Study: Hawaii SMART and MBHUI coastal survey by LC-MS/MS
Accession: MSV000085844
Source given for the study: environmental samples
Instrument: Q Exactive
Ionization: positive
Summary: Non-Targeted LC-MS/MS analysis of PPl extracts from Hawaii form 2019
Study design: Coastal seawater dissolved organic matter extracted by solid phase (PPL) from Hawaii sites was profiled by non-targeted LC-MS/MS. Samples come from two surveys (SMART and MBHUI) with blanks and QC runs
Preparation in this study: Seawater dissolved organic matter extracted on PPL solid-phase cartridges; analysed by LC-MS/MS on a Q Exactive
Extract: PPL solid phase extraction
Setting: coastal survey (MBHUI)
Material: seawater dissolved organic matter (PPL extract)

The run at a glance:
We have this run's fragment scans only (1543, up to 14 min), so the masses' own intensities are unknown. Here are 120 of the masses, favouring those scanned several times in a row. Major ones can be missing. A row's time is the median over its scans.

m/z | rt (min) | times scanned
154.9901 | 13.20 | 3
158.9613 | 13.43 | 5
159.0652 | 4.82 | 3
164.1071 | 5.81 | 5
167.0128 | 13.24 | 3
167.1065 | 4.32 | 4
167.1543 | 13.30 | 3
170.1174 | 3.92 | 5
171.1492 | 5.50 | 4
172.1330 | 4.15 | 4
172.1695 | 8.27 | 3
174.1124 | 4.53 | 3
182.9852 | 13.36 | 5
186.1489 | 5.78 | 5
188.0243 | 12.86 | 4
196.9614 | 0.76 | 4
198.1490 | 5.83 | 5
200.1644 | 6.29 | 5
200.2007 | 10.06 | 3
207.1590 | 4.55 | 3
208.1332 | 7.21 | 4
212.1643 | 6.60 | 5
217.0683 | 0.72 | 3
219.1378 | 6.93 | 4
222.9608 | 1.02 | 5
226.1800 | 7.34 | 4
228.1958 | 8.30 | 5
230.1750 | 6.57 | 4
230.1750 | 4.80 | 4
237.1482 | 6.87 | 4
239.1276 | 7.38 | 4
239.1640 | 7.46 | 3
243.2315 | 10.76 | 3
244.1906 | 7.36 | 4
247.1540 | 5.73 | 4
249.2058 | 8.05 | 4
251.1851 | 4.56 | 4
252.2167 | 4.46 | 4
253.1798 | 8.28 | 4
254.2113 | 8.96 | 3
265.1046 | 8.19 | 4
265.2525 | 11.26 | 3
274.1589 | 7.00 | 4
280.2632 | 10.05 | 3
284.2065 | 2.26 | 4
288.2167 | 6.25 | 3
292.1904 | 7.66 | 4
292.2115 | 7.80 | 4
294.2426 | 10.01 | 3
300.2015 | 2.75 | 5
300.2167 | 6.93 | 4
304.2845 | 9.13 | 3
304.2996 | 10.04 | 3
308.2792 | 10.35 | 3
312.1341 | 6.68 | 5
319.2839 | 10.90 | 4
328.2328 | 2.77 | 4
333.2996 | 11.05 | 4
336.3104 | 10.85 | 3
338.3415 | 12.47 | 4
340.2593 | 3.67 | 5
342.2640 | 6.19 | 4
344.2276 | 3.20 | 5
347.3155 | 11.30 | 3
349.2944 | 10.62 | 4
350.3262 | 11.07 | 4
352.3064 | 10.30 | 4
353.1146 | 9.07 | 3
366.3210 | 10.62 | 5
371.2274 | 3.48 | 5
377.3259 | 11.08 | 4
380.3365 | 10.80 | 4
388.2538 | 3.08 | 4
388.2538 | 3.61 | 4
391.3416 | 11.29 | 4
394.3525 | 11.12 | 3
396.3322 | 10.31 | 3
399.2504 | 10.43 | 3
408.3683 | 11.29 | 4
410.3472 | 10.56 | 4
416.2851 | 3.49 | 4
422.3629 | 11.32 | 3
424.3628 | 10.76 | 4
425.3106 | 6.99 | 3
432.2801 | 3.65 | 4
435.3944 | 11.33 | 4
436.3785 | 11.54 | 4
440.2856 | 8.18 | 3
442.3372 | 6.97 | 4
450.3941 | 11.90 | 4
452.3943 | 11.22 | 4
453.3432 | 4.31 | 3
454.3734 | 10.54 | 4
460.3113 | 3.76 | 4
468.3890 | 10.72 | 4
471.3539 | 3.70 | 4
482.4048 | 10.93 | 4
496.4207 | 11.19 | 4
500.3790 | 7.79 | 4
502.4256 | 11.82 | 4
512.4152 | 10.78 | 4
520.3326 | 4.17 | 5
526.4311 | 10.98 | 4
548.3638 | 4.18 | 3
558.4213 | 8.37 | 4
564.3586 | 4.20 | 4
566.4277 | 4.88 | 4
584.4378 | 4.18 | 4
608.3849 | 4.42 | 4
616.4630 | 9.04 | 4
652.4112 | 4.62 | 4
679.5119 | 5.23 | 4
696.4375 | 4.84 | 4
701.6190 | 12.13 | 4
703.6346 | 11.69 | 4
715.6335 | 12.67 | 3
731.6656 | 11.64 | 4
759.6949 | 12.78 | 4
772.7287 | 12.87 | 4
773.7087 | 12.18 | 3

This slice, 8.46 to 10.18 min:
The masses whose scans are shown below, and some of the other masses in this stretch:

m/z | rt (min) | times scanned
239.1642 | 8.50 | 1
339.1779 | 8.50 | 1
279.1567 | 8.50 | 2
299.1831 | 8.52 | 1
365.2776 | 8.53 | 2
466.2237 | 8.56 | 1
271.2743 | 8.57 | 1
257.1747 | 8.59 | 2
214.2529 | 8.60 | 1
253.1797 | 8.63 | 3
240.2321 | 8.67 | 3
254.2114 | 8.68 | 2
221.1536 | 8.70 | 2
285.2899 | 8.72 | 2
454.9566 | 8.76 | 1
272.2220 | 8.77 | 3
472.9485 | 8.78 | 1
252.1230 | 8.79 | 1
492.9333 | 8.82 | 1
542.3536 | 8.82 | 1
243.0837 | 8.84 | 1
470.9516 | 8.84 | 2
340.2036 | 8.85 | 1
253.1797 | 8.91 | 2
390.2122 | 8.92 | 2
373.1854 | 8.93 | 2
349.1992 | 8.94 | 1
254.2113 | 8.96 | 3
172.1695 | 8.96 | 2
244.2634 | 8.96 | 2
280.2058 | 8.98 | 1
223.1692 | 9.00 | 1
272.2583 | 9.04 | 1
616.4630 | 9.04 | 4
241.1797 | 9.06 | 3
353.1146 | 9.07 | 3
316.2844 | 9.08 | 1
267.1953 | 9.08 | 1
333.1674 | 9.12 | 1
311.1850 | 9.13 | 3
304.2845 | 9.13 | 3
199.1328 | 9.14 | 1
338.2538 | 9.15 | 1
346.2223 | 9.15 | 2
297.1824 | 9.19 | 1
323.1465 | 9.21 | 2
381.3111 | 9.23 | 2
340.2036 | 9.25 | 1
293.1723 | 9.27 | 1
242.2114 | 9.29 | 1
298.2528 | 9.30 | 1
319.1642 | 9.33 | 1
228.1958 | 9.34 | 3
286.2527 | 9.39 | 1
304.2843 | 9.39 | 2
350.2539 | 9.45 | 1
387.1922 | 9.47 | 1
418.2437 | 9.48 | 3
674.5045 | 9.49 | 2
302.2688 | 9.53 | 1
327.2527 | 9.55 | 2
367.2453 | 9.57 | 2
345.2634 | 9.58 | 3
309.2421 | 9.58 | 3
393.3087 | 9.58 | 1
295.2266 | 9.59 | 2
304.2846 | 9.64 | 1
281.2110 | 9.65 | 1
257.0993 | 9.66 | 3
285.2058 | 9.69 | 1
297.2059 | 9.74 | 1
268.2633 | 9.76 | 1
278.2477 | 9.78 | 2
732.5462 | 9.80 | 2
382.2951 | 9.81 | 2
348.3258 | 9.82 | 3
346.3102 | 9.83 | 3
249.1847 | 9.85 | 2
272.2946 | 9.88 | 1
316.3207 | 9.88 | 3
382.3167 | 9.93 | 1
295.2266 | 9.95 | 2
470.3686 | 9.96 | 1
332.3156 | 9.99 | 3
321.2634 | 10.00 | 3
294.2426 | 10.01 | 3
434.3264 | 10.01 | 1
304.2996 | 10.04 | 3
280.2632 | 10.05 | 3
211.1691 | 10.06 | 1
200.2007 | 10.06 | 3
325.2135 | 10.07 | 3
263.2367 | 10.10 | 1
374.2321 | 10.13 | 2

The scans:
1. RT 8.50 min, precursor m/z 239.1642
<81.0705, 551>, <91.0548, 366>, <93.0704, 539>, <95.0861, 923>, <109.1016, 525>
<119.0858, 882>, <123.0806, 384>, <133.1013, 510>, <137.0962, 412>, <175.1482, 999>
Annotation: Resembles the [M+H-H2O]+ spectrum of Brassylic acid (O=C(O)CCCCCCCCCCCC(=O)O, m/z 227.1642); the precursor differs by +C. Ion formula C14H23O3+. Treat the relationship as a lead only.
Peaks:
175.1482 C13H19+ (loss of CH2O2 + H2O)
137.0962 C9H13O+
133.1013 C10H13+
123.0806 C8H11O+
119.0858 C9H11+
109.1016 C8H13+
95.0861 C7H11+
93.0704 C7H9+
91.0548 C7H7+
81.0705 C6H9+

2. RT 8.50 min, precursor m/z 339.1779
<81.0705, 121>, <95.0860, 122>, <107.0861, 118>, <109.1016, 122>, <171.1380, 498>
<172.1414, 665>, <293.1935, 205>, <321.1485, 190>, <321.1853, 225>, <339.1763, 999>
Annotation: By mass alone: 171.1380 C10H19O2+, 109.1016 C8H13+, 107.0861 C8H11+, 95.0860 C7H11+, 81.0705 C6H9+.

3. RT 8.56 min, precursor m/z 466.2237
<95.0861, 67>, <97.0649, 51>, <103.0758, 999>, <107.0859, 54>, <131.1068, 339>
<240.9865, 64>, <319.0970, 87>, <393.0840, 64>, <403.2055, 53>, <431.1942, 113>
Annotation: By mass alone: 131.1068 C7H15O2+, 107.0859 C8H11+, 103.0758 C5H11O2+, 97.0649 C6H9O+, 95.0861 C7H11+.

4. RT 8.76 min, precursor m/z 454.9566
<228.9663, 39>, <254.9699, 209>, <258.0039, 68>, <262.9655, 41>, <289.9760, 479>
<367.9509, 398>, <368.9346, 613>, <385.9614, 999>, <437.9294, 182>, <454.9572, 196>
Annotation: Likely formula C12H6Cl2F6N4O2S ([M+H]+, ion C12H7Cl2F6N4O2S+). Estimated probability 0.75. Class: Azoles.
Possible structures for C12H6Cl2F6N4O2S [M+H]+ (probability):
NC(=O)c1nn(-c2c(Cl)cc(C(F)(F)F)cc2Cl)c(N)c1S(=O)C(F)(F)F, p=48%
none of these, p=52%
Peaks:
454.9572 C12H7Cl2F6N4O2S+ (precursor)
367.9509 C11H6Cl2F6NS+ (loss of CHN3O2)

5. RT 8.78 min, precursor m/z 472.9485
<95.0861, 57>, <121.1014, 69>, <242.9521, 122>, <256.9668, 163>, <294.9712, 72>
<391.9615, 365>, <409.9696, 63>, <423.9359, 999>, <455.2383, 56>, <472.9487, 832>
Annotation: By mass alone: 121.1014 C9H13+, 95.0861 C7H11+.

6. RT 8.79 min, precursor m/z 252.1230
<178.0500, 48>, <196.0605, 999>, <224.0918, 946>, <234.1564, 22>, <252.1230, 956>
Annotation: The ion is C13H18NO4+. Estimated probability 1.00.
Peaks:
252.1230 C13H18NO4+ (precursor)
224.0918 C11H14NO4+ (loss of C2H4)
196.0605 C9H10NO4+ (loss of C4H8)
178.0500 C9H8NO3+ (loss of C4H10O)

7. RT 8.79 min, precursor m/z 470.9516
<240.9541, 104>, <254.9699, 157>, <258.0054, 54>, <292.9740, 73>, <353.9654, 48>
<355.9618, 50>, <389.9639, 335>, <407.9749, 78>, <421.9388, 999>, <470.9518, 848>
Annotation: Reads as inorganic or metal-containing ion. Estimated probability 0.80.

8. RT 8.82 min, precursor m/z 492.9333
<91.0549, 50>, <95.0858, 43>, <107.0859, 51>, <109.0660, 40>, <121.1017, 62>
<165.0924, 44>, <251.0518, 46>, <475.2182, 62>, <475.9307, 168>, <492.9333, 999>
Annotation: By mass alone: 121.1017 C9H13+, 107.0859 C8H11+, 95.0858 C7H11+, 91.0549 C7H7+. Possible markers: 91.0549 (benzyl or tropylium).

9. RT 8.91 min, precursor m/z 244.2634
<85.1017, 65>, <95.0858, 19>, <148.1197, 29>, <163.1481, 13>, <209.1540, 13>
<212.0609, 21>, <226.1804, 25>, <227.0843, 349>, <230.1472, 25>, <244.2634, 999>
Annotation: By mass alone: 85.1017 C6H13+.

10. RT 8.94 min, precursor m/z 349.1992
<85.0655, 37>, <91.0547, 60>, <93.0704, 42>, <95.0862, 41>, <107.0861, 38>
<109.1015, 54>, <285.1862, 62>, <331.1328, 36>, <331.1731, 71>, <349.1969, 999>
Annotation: By mass alone: 109.1015 C8H13+, 107.0861 C8H11+, 95.0862 C7H11+, 93.0704 C7H9+, 91.0547 C7H7+, 85.0655 C5H9O+. Possible markers: 91.0547 (benzyl or tropylium).

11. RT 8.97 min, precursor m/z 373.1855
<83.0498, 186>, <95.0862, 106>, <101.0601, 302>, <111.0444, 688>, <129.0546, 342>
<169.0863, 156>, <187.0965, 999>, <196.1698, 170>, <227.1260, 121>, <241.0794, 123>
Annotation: The ion at 187.0965 would be the monomer if this is a proton-bound dimer. Ranked ion formulas (unconfirmed): C18H29O8+, score 0.76. If right, neutral C18H28O8, [M+H]+. If C18H29O8+: peaks explained: 187.0965 C9H15O4+, 169.0863 C9H13O3+, 129.0546 C6H9O3+, 111.0444 C6H7O2+, 101.0601 C5H9O2+, 95.0862 C7H11+, 83.0498 C5H7O+.

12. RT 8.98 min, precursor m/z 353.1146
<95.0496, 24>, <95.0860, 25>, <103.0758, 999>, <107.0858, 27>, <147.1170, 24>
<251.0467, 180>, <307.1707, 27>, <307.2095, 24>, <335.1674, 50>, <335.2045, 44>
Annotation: Likely formula C17H21O6P ([M+H]+, ion C17H22O6P+). Estimated probability 0.71.
Possible structures for C17H21O6P [M+H]+ (probability):
COCCOCCOP(=O)(Oc1ccccc1)Oc1ccccc1 (in silico), p=18%
none of these, p=82%
Peaks:
251.0467 C12H12O4P+
103.0758 C5H11O2+

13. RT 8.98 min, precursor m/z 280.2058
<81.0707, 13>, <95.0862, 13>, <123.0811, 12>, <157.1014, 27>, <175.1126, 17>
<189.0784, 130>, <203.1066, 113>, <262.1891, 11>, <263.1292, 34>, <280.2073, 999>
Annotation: By mass alone: 157.1014 C12H13+, 95.0862 C7H11+.

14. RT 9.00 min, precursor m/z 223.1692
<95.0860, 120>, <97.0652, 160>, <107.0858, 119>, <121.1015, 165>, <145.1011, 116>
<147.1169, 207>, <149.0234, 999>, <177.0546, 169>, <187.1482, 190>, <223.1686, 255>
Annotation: The ion is C14H23O2+. Estimated probability 0.96.
Peaks:
223.1686 C14H23O2+ (precursor)
187.1482 C14H19+ (loss of 2 H2O)
147.1169 C11H15+ (loss of C3H8O2)
145.1011 C11H13+
121.1015 C9H13+
107.0858 C8H11+
97.0652 C6H9O+
95.0860 C7H11+

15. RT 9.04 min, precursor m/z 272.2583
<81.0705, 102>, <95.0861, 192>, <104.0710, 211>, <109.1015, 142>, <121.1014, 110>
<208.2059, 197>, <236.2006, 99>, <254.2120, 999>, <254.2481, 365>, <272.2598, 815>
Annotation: The ion is C16H34NO2+. Estimated probability 0.98.
Peaks:
272.2598 C16H34NO2+ (precursor)
254.2481 C16H32NO+ (loss of H2O)
208.2059 C14H26N+
121.1014 C9H13+
109.1015 C8H13+
104.0710 C4H10NO2+
95.0861 C7H11+
81.0705 C6H9+

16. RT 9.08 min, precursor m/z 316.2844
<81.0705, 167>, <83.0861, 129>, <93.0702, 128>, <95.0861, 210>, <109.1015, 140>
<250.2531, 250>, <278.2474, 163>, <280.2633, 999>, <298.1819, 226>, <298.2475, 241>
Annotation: Likely formula C18H37NO3 ([M+H]+, ion C18H38NO3+).

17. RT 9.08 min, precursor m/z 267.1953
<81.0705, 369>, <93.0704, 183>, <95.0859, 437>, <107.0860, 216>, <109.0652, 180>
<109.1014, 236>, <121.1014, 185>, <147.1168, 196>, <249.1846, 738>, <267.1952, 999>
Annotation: The ion is C16H27O3+. Estimated probability 0.99.
Peaks:
267.1952 C16H27O3+ (precursor)
147.1168 C11H15+
121.1014 C9H13+
109.1014 C8H13+
109.0652 C7H9O+
107.0860 C8H11+
95.0859 C7H11+
93.0704 C7H9+
81.0705 C6H9+

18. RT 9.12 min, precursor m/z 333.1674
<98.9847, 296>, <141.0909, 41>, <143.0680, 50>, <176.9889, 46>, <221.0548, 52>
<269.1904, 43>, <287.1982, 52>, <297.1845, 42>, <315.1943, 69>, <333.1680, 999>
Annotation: Likely formula C17H26O5 ([M+Na]+, ion C17H26NaO5+). Another ion of the same compound would help confirm this. Estimated probability 0.78.
Peaks:
333.1680 C17H26NaO5+ (precursor)
143.0680 C5H12NaO3+
141.0909 C8H13O2+

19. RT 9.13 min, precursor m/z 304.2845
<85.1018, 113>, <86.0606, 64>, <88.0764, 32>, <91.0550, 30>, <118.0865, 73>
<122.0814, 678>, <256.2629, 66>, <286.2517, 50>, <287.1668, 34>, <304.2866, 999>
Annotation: Likely formula C17H37NO3 ([M+H]+, ion C17H38NO3+). Estimated probability 0.78.
Possible structures for C17H37NO3 [M+H]+ (probability):
N,N-bis(2-hydroxyethyl)tridecan-1-amine oxide, CCCCCCCCCCCCC[N+]([O-])(CCO)CCO, p=46%
none of these, p=54%
Peaks:
304.2866 C17H38NO3+ (precursor)
122.0814 C4H12NO3+
118.0865 C5H12NO2+
91.0550 C7H7+
88.0764 C4H10NO+
86.0606 C4H8NO+
85.1018 C6H13+

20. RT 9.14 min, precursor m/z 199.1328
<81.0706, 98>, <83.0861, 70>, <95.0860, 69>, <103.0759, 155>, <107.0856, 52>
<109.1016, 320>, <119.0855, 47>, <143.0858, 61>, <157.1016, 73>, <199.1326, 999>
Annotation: Likely formula C11H18O3 ([M+H]+, ion C11H19O3+). Estimated probability 0.86.
Peaks:
199.1326 C11H19O3+ (precursor)
119.0855 C9H11+
109.1016 C8H13+ (loss of C3H6O3)
107.0856 C8H11+ (loss of C3H8O3)
103.0759 C5H11O2+ (loss of C6H8O)
95.0860 C7H11+
83.0861 C6H11+
81.0706 C6H9+

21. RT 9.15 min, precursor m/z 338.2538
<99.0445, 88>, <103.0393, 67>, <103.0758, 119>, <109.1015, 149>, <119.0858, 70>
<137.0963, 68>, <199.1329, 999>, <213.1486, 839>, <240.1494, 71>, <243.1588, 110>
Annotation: Likely formula C16H32O6 ([M+NH4]+, ion C16H36NO6+). Much of the strong signal is not assigned to this ion.

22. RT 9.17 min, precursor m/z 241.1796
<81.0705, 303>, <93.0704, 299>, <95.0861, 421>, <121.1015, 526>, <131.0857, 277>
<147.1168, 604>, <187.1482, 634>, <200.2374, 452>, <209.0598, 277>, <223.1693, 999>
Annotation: Tentatively the lipid FA 14:2;O (C14H24O3, [M+H]+). Estimated probability 0.50.
Peaks:
223.1693 C14H23O2+ (loss of H2O)
187.1482 C14H19+ (loss of 3 H2O)
147.1168 C11H15+
131.0857 C10H11+
121.1015 C9H13+
95.0861 C7H11+
93.0704 C7H9+
81.0705 C6H9+

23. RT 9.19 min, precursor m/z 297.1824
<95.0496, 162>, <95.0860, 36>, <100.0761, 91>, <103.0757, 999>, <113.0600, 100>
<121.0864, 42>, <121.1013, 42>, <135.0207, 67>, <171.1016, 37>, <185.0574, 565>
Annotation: By mass alone: 113.0600 C6H9O2+, 103.0757 C5H11O2+, 100.0761 C5H10NO+, 95.0496 C6H7O+.

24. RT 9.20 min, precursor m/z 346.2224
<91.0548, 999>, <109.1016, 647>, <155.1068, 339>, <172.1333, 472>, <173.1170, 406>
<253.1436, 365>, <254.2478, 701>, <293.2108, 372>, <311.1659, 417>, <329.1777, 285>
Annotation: Best ion formula, uncertain: C17H32NO6+. This spectrum alone may not be enough to confirm it. Estimated probability 0.71.
Peaks:
253.1436 C14H21O4+
173.1170 C9H17O3+
172.1333 C9H18NO2+
155.1068 C9H15O2+
109.1016 C8H13+
91.0548 C7H7+

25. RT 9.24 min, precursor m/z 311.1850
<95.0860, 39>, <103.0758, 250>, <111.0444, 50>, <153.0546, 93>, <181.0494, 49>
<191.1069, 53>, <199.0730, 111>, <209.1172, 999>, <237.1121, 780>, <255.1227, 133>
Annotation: Comes out with scan 18, and together they fit one molecule, C17H26O5, as [M+Na]+ there and [M+H]+ here. The ion is then C17H27O5+.
Peaks:
255.1227 C13H19O5+ (loss of C4H8)
237.1121 C13H17O4+ (loss of C4H10O)
209.1172 C12H17O3+
191.1069 C12H15O2+
181.0494 C9H9O4+
153.0546 C8H9O3+
111.0444 C6H7O2+
103.0758 C5H11O2+

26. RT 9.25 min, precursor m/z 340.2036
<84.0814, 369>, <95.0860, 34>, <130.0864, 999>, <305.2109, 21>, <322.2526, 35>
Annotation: Best ion formula, uncertain: C19H31ClNO2+. Estimated probability 0.65.
Possible structures for C19H30ClNO2 [M+H]+ (probability):
Makalika ester, C=C(CC=CC=CCl)CC(OC(=O)C1CCCN1C)C(C)(C)C, p=43%
none of these, p=57%
Peaks:
130.0864 C6H12NO2+
84.0814 C5H10N+

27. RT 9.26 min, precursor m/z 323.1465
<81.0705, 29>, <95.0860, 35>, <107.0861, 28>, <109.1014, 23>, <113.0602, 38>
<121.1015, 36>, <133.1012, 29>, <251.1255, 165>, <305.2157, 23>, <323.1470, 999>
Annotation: Best ion formula, uncertain: C15H24NaO6+. Estimated probability 0.82.
Peaks:
323.1470 C15H24NaO6+ (precursor)
251.1255 C12H20NaO4+ (loss of C3H4O2)
133.1012 C10H13+
121.1015 C9H13+
113.0602 C6H9O2+
109.1014 C8H13+
107.0861 C8H11+
95.0860 C7H11+
81.0705 C6H9+

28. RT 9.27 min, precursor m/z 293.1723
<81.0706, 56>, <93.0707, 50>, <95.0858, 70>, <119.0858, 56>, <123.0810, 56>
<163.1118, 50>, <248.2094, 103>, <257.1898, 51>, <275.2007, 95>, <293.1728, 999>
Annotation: Best ion formula, uncertain: C15H26NaO4+. Another ion of the same compound would help confirm this. Estimated probability 0.87.
Peaks:
293.1728 C15H26NaO4+ (precursor)
163.1118 C11H15O+
123.0810 C8H11O+
119.0858 C9H11+
95.0858 C7H11+
93.0707 C7H9+
81.0706 C6H9+

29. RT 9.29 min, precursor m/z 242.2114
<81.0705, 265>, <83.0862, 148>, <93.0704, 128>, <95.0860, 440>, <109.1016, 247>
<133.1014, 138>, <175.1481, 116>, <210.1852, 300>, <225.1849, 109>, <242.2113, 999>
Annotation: [M+H]+ of C14H27NO2; a weak lead is methyl (Z)-13-aminotridec-8-enoate, COC(=O)CCCCCCC=CCCCCN or something close to it. Estimated probability 0.54.
Peaks:
242.2113 C14H28NO2+ (precursor)
225.1849 C14H25O2+ (loss of NH3)
210.1852 C13H24NO+ (loss of CH4O)
175.1481 C13H19+
133.1014 C10H13+
109.1016 C8H13+
95.0860 C7H11+
93.0704 C7H9+
83.0862 C6H11+
81.0705 C6H9+

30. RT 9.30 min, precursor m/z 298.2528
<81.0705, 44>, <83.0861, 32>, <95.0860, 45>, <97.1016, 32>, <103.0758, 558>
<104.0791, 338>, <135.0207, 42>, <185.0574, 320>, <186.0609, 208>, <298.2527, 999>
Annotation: By mass alone: 97.1016 C7H13+, 95.0860 C7H11+, 83.0861 C6H11+, 81.0705 C6H9+.

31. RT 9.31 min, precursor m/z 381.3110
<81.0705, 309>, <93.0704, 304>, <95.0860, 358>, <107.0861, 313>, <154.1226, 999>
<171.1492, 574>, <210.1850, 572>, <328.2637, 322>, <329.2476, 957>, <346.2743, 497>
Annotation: Best ion formula, uncertain: C22H41N2O3+. Estimated probability 0.79.
Peaks:
346.2743 C22H36NO2+ (loss of H2O + NH3)
328.2637 C22H34NO+ (loss of 2 H2O + NH3)
210.1850 C13H24NO+
171.1492 C9H19N2O+
154.1226 C9H16NO+
107.0861 C8H11+
95.0860 C7H11+
93.0704 C7H9+
81.0705 C6H9+

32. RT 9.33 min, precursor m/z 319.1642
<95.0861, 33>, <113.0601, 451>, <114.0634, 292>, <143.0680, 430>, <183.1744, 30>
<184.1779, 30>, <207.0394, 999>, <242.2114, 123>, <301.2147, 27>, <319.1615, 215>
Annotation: Ranked ion formulas (unconfirmed): C13H29NaO5P+, score 0.14. By mass alone: 113.0601 C6H9O2+.

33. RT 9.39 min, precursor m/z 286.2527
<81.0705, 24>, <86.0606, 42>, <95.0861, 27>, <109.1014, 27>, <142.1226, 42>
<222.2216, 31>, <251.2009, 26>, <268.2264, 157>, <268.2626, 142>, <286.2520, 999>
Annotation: By mass alone: 109.1014 C8H13+, 95.0861 C7H11+, 86.0606 C4H8NO+, 81.0705 C6H9+.

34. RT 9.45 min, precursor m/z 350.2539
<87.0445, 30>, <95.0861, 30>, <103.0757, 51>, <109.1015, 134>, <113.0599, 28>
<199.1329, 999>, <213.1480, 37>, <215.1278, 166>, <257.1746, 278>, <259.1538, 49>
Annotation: By mass alone: 109.1015 C8H13+, 103.0757 C5H11O2+.

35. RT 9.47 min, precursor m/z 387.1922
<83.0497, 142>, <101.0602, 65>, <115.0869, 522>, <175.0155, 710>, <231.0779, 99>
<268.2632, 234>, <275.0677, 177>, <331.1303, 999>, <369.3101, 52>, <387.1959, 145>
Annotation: Best ion formula, uncertain: C21H27N2O5+. A better scan would help confirm this. Estimated probability 0.71.
Peaks:
387.1959 C21H27N2O5+ (precursor)
331.1303 C17H19N2O5+ (loss of C4H8)
275.0677 C13H11N2O5+
231.0779 C12H11N2O3+
115.0869 C5H11N2O+
101.0602 C5H9O2+
83.0497 C5H7O+

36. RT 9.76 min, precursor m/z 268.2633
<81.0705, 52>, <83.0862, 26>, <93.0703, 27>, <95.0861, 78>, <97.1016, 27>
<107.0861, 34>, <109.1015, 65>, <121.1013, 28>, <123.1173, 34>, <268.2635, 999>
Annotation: Best ion formula, uncertain: C17H34NO+. Estimated probability 0.82.
Peaks:
268.2635 C17H34NO+ (precursor)
123.1173 C9H15+
121.1013 C9H13+
109.1015 C8H13+
107.0861 C8H11+
97.1016 C7H13+
95.0861 C7H11+
93.0703 C7H9+
83.0862 C6H11+
81.0705 C6H9+

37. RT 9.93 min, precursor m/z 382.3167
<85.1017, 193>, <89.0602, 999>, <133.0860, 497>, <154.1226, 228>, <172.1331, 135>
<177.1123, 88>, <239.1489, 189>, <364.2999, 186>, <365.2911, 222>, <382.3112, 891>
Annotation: Neutral losses: NH3 to 365.2911. By mass alone: 133.0860 C6H13O3+, 89.0602 C4H9O2+, 85.1017 C6H13+. Possible markers: 133.0860 (polyethylene glycol unit), 89.0602 (polyethylene glycol unit).

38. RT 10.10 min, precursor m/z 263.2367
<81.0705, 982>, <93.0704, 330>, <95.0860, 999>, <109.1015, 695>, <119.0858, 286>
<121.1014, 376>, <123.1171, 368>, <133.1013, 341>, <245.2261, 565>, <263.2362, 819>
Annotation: The ion is C18H31O+. Estimated probability 1.00. Class: Fatty Acyls.
Peaks:
263.2362 C18H31O+ (precursor)
133.1013 C10H13+
123.1171 C9H15+
121.1014 C9H13+
119.0858 C9H11+
109.1015 C8H13+
95.0860 C7H11+
93.0704 C7H9+
81.0705 C6H9+

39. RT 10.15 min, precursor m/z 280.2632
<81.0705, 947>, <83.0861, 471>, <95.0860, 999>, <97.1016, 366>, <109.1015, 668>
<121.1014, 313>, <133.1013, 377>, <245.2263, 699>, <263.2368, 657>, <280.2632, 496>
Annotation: Probably FA 18:2 amide, C18H33NO, as [M+H]+. Estimated probability 0.79.
Peaks:
280.2632 C18H34NO+ (precursor)
263.2368 C18H31O+ (loss of NH3)
245.2263 C18H29+ (loss of H2O + NH3)
133.1013 C10H13+
121.1014 C9H13+
109.1015 C8H13+
97.1016 C7H13+
95.0860 C7H11+
83.0861 C6H11+
81.0705 C6H9+

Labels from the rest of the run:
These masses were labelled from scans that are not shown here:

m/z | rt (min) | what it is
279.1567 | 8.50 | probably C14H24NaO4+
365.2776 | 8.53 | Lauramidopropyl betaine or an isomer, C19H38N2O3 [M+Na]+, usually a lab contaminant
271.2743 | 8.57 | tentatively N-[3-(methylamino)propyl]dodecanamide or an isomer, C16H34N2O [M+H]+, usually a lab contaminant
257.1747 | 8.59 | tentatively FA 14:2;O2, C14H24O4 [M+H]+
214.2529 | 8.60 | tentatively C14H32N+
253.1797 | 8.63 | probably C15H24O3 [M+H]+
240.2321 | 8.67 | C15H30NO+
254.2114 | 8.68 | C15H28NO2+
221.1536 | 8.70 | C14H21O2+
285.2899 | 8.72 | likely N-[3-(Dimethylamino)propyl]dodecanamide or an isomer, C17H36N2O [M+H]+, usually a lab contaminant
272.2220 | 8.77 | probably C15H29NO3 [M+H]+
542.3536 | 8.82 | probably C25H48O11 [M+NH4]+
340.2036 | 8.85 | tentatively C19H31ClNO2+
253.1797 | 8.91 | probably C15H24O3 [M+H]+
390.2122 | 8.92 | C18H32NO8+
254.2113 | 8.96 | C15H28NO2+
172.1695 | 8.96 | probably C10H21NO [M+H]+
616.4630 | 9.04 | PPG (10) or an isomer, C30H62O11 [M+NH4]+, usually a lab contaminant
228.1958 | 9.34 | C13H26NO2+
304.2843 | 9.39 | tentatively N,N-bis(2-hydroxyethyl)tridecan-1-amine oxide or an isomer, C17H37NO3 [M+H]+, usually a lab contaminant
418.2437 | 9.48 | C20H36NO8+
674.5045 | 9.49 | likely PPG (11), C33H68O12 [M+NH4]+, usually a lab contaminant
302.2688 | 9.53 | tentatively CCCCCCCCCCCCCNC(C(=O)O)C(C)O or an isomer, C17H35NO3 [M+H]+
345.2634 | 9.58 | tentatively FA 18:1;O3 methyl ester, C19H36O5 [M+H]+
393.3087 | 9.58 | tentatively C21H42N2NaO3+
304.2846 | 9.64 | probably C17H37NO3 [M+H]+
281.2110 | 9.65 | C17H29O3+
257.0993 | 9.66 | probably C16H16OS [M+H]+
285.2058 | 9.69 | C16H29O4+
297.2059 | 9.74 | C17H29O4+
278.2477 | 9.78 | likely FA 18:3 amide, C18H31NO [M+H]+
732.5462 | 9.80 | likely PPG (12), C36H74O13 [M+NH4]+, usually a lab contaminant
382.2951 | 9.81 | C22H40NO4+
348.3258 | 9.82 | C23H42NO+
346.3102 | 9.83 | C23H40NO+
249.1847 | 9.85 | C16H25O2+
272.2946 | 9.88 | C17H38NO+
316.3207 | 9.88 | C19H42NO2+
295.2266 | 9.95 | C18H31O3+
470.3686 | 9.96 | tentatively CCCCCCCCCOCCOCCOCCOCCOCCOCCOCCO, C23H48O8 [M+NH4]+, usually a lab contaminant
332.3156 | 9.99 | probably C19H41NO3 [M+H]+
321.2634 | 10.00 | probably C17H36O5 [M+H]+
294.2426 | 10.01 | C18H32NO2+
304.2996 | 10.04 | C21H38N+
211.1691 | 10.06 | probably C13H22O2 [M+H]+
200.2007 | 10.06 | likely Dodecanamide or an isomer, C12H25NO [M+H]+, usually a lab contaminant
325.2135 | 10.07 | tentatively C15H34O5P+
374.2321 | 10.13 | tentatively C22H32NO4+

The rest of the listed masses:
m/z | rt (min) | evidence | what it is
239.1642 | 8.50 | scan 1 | C14H23O3+
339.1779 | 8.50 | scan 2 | unassigned
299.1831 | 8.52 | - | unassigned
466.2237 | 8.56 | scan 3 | unassigned
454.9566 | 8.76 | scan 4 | probably C12H6Cl2F6N4O2S [M+H]+
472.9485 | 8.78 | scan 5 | unassigned
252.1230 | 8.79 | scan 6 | C13H18NO4+
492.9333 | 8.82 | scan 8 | unassigned
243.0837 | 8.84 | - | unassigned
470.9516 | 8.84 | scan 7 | probably an inorganic or metal-containing ion
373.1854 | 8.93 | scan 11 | unassigned
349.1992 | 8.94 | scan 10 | unassigned
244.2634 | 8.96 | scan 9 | unassigned
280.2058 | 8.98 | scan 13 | unassigned
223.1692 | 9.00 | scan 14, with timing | probably [M+H-H2O]+ of the molecule that gives 241.1797 (tentatively FA 14:2;O)
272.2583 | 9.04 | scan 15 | C16H34NO2+
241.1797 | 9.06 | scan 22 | tentatively FA 14:2;O, C14H24O3 [M+H]+
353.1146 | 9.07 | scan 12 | probably C17H21O6P [M+H]+
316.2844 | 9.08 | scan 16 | probably C18H37NO3 [M+H]+
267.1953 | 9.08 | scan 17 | C16H27O3+
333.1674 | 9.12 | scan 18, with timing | probably [M+Na]+ of the molecule that gives 311.1850 (C17H26O5)
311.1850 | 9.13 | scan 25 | probably C17H26O5 [M+H]+
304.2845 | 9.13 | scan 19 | probably C17H37NO3 [M+H]+
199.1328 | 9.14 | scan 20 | probably C11H18O3 [M+H]+
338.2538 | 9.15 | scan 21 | probably C16H32O6 [M+NH4]+ (the spectrum may be mixed)
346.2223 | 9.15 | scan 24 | tentatively C17H32NO6+
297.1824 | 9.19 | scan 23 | unassigned
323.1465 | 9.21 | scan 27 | tentatively C15H24NaO6+
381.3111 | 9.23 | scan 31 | tentatively C22H41N2O3+
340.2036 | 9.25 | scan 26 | tentatively C19H31ClNO2+
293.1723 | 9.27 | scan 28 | tentatively C15H26NaO4+
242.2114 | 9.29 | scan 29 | tentatively methyl (Z)-13-aminotridec-8-enoate or an isomer, C14H27NO2 [M+H]+
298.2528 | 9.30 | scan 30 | unassigned
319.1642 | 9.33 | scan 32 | unassigned
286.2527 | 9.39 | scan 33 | unassigned
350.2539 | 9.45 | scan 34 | unassigned
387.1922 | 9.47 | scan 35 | tentatively C21H27N2O5+
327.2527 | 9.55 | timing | probably [M+H-H2O]+ of the molecule that gives 345.2634 (tentatively FA 18:1;O3 methyl ester)
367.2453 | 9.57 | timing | probably [M+Na]+ of the molecule that gives 345.2634 (tentatively FA 18:1;O3 methyl ester)
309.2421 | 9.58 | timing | probably [M+H-2H2O]+ of the molecule that gives 345.2634 (tentatively FA 18:1;O3 methyl ester)
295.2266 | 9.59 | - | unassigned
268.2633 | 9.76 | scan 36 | tentatively C17H34NO+
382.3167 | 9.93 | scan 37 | unassigned
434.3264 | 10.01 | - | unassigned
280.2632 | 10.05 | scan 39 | likely FA 18:2 amide, C18H33NO [M+H]+
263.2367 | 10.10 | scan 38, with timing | probably [M+H-NH3]+ of the molecule that gives 280.2632 (likely FA 18:2 amide)

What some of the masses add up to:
- At 9.06 min, 2 masses probably come from one molecule, tentatively FA 14:2;O (C14H24O3): 241.1797 [M+H]+ and 223.1692 [M+H-H2O]+.
- At 9.13 min, 2 masses probably come from one molecule, C17H26O5: 311.1850 [M+H]+ and 333.1674 [M+Na]+.
- At 9.58 min, 4 masses probably come from one molecule, tentatively FA 18:1;O3 methyl ester (C19H36O5): 345.2634 [M+H]+, 367.2453 [M+Na]+, 327.2527 [M+H-H2O]+ and 309.2421 [M+H-2H2O]+.
- At 10.05 min, 2 masses probably come from one molecule, likely FA 18:2 amide (C18H33NO): 280.2632 [M+H]+ and 263.2367 [M+H-NH3]+.